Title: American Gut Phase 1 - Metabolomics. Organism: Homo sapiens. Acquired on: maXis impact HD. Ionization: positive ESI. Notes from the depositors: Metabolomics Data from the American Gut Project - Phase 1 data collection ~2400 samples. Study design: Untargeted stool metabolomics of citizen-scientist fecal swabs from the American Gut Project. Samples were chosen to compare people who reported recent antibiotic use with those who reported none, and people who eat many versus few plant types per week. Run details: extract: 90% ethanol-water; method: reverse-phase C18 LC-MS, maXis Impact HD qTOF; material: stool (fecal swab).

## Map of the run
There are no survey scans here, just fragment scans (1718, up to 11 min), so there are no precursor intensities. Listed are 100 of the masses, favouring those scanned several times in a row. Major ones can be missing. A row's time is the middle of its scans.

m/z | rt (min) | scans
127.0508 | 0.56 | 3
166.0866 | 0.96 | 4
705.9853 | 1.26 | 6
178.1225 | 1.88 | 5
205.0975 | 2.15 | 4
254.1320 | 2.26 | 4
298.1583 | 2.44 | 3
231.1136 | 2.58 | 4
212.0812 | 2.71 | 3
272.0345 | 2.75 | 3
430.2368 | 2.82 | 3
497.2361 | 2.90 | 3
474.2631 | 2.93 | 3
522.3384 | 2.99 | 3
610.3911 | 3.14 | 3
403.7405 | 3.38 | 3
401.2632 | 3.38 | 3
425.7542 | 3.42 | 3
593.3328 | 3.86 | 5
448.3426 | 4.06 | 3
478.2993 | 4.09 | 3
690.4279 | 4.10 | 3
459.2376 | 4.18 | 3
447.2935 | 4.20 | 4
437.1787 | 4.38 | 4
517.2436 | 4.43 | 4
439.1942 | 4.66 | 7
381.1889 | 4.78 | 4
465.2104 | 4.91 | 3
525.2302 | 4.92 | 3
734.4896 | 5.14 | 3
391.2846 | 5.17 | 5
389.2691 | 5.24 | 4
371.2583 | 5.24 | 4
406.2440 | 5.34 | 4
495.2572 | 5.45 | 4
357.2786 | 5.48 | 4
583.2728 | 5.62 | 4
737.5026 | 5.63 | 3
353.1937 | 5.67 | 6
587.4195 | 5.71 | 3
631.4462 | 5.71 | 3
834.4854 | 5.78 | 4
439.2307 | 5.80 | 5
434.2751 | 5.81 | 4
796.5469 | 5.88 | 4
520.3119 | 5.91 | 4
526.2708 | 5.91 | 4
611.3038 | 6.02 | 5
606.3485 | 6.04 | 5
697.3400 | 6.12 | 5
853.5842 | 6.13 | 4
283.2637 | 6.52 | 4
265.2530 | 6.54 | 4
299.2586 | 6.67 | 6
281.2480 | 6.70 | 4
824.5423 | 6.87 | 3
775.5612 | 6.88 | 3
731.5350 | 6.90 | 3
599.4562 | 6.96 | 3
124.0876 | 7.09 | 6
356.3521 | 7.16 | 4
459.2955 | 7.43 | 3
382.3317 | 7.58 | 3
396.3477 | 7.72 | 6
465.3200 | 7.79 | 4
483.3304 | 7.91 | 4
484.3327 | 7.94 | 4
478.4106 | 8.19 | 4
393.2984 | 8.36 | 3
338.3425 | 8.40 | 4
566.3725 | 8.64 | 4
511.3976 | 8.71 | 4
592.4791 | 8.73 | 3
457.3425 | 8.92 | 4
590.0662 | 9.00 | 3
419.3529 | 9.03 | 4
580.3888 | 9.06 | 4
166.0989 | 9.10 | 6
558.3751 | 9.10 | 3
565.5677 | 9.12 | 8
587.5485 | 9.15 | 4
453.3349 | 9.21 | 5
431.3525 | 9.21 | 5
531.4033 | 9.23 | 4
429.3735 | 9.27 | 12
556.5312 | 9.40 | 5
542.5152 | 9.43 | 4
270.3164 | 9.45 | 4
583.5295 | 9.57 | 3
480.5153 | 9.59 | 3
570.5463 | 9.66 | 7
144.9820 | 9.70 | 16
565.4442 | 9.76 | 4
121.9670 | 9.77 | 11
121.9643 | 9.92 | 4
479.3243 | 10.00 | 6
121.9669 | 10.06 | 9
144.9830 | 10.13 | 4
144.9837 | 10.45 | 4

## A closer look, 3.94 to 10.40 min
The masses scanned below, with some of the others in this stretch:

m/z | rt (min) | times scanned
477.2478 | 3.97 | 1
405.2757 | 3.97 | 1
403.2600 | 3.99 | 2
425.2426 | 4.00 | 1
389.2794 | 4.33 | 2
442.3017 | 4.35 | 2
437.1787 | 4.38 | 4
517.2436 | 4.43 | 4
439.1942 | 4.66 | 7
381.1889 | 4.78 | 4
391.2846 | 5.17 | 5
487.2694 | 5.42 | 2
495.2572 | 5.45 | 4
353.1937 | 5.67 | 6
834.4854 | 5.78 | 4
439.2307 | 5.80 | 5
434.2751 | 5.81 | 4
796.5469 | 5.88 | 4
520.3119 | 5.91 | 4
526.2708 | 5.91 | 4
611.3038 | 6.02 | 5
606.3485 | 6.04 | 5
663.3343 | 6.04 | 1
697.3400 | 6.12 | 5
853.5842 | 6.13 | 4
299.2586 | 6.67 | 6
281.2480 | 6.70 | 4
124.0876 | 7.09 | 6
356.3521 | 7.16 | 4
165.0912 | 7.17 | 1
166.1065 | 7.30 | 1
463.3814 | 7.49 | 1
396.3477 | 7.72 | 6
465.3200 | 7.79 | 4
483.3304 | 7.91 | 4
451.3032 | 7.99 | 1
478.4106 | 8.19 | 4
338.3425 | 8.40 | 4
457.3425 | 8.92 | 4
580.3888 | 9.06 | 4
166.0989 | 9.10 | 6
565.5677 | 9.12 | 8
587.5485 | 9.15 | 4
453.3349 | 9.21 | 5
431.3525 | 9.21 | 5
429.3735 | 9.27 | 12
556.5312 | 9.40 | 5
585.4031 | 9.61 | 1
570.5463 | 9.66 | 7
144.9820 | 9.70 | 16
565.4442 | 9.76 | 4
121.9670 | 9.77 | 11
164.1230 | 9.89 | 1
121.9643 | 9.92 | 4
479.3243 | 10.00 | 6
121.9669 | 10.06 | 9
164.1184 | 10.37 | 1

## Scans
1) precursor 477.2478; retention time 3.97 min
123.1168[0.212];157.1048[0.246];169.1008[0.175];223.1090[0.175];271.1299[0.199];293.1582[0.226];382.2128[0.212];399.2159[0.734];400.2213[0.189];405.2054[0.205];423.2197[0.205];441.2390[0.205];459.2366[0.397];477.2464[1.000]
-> Ion formula probably C26H37O8+. A better scan would help confirm this.

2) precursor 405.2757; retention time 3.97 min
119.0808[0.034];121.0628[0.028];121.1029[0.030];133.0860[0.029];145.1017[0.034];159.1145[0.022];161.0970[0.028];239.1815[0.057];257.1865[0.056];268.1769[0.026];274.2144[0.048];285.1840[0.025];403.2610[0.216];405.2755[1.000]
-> Low-mass fragments fit 145.1017 C11H13+, 119.0808 C4H11N2O2+. No confident formula. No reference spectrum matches.

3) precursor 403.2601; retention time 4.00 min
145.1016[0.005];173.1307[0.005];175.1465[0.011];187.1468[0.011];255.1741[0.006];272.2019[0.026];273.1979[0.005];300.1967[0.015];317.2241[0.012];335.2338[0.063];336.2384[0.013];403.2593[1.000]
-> Likely Mandelicacidbenzylester, CC(C)(NC(=O)C1CCC2C3CCC4NC(=O)C=CC4(C)C3CCC12C)C(=O)O (C23H34N2O4, [M+H]+). Estimated probability 0.76.
Structure candidates for C23H34N2O4 [M+H]+, most likely first:
  Mandelicacidbenzylester, CC(C)(NC(=O)C1CCC2C3CCC4NC(=O)C=CC4(C)C3CCC12C)C(=O)O: 0.76
  something else: 0.24
Fragment ions:
  403.2593 C23H35N2O4+ precursor
  335.2338 C19H31N2O3+
  300.1967 C19H26NO2+ from *C(=O)C1CCC2C3CCC4NC(=O)C=CC4(C)C3CCC12C
  272.2019 C18H26NO+ from *C1CCC2C3CCC4NC(=O)C=CC4(C)C3CCC12C
  255.1741 C18H23O+
  187.1468 C14H19+
  145.1016 C11H13+

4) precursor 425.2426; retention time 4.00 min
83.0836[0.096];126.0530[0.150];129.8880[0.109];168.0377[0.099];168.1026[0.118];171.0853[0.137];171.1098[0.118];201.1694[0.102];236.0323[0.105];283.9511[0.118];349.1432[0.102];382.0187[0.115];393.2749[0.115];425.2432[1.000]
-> Elutes with scan 3, and together they fit one molecule, C23H34N2O4, as [M+H]+ there and [M+Na]+ here. That would make the ion C23H34N2NaO4+.

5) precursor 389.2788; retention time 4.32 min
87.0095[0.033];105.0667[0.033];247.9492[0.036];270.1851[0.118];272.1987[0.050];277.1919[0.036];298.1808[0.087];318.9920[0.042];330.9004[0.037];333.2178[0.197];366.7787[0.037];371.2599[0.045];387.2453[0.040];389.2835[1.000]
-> Formula candidates: C23H37N2O3+ 0.13. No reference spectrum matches.

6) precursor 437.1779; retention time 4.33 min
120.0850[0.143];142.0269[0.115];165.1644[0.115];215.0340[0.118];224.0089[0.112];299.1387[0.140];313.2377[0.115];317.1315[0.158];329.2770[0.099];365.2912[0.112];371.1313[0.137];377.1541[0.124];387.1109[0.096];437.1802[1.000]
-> Ion formula probably C20H30NaO9+. A better scan would help confirm this.

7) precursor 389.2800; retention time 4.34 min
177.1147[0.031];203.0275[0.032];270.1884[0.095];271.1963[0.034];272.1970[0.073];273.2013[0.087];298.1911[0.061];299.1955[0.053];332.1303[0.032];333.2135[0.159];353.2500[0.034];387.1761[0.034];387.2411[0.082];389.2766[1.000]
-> Ion formula probably C23H37N2O3+.

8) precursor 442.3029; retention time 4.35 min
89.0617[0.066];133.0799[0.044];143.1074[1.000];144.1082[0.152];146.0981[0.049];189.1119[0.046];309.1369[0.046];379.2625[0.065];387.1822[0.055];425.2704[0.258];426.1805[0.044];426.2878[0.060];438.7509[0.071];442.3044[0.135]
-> Ion formula probably C20H44NO9+. A better scan would help confirm this.

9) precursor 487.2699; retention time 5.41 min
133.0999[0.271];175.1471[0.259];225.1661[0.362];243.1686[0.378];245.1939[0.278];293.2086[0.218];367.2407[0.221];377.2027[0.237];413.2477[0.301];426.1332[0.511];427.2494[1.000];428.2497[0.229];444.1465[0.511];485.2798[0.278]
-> Ion formula probably C29H35N4O3+.

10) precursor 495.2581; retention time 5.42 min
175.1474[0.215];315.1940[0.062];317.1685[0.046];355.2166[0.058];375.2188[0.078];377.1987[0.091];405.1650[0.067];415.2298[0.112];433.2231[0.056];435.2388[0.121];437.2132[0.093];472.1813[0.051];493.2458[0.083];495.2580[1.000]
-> Ion formula probably C24H40NaO9+. A better scan would help confirm this.

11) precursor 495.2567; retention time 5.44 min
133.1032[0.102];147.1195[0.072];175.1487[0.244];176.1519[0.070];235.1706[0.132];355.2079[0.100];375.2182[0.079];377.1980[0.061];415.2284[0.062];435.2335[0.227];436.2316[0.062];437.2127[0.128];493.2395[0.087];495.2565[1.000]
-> Ion formula probably C24H40NaO9+.

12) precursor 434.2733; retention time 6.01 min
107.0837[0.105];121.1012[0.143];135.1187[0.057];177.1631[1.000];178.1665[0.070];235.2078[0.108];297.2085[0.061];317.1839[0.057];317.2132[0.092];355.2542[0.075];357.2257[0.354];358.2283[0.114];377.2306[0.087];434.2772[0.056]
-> Ion C21H40NO8+, likely [M+NH4]+ of C21H36O8; structure open. A better scan would help confirm this. Estimated probability 0.72.
Fragment ions:
  434.2772 C21H40NO8+ precursor
  357.2257 C19H33O6+
  177.1631 C13H21+
  121.1012 C9H13+

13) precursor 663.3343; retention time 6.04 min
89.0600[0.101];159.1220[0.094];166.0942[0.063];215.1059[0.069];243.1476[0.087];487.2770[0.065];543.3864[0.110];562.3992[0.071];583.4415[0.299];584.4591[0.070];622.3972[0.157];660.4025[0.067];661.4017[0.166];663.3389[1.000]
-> Low-mass fragments fit 89.0600 C4H9O2+. No confident formula. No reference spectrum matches.

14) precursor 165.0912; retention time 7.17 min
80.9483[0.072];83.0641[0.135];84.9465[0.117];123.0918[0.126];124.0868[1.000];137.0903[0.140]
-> Ion formula probably C10H13O2+. A better scan would help confirm this.

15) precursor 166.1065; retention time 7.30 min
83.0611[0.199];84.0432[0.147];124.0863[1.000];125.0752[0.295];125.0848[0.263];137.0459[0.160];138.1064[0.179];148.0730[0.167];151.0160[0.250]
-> Low-mass fragments fit 124.0863 C6H10N3+, 83.0611 C4H7N2+. No confident formula. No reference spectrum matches.

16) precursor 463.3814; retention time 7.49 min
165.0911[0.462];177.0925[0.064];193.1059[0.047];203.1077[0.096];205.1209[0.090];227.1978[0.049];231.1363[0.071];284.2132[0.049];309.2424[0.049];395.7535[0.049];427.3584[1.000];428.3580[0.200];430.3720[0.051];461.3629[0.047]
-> Ion formula probably C26H55O4S+. Estimated probability 0.51.
Fragment ions:
  427.3584 C26H51O2S+

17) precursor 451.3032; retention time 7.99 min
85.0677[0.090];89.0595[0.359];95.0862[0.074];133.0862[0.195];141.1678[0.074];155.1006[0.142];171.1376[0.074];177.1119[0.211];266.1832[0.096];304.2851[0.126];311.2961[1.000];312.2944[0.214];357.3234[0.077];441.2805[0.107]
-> Ion formula probably C24H44NaO6+.

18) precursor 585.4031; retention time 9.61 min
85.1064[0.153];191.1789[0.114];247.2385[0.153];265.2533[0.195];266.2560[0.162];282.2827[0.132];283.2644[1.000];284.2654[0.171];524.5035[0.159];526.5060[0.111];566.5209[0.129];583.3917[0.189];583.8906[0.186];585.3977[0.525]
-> No confident formula. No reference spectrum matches.

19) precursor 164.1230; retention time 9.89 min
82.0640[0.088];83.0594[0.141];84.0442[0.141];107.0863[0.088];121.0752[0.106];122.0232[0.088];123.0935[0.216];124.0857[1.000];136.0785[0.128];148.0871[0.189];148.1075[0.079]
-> No confident formula. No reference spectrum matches.

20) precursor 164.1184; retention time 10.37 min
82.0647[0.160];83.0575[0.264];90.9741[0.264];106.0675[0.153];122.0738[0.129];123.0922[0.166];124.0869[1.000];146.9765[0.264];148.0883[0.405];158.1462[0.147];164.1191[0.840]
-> Ion formula probably C9H14N3+. A better scan would help confirm this.

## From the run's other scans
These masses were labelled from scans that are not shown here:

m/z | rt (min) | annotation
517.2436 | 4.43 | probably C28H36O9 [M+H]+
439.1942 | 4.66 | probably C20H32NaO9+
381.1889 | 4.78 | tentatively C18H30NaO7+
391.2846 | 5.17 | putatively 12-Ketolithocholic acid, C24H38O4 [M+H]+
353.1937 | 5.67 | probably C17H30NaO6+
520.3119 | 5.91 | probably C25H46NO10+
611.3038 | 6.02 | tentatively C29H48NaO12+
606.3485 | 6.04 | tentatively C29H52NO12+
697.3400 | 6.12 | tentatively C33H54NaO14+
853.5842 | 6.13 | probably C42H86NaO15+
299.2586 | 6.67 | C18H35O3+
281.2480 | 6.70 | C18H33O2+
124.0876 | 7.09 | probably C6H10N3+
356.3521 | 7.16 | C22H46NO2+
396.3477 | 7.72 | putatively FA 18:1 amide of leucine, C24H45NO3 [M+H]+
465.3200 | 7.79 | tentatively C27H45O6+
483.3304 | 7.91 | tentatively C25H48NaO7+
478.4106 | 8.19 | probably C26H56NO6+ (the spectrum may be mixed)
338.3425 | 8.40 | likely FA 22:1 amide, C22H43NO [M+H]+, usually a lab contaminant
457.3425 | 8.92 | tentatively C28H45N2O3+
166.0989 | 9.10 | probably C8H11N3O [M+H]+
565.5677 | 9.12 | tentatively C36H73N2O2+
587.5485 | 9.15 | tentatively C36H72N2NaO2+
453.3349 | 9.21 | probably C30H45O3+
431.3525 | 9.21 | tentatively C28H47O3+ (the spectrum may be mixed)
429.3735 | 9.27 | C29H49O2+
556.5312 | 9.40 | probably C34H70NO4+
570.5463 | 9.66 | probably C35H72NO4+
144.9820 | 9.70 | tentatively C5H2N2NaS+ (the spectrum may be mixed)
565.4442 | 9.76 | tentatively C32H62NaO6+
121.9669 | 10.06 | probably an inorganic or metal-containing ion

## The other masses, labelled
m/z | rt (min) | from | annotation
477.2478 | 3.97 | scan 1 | tentatively C26H37O8+
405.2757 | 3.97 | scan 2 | not assigned
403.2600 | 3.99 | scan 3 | likely Mandelicacidbenzylester, C23H34N2O4 [M+H]+
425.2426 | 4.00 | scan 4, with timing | probably [M+Na]+ of the molecule that gives 403.2600 (likely Mandelicacidbenzylester)
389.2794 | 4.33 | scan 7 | tentatively C23H37N2O3+
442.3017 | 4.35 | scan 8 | tentatively C20H44NO9+
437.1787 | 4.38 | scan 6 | tentatively C20H30NaO9+
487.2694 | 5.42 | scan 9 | tentatively C29H35N4O3+
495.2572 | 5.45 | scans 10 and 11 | tentatively C24H40NaO9+
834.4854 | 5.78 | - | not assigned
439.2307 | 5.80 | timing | probably [M+Na]+ of the molecule that gives 434.2751 (C21H36O8)
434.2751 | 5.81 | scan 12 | probably C21H36O8 [M+NH4]+
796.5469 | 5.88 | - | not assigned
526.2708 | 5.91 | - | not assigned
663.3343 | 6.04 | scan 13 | not assigned
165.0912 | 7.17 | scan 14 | tentatively C10H13O2+
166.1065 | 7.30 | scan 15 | not assigned
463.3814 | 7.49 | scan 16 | tentatively C26H55O4S+
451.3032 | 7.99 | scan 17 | tentatively C24H44NaO6+
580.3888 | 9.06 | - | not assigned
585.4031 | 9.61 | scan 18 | not assigned
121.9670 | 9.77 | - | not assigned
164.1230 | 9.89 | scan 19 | not assigned
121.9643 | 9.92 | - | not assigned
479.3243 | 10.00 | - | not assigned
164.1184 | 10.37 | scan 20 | tentatively C9H14N3+

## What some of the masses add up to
- At 3.99 min, 2 masses probably come from one molecule, likely Mandelicacidbenzylester (C23H34N2O4): 403.2600 [M+H]+ and 425.2426 [M+Na]+.
- At 5.81 min, 2 masses probably come from one molecule, C21H36O8: 434.2751 [M+NH4]+ and 439.2307 [M+Na]+.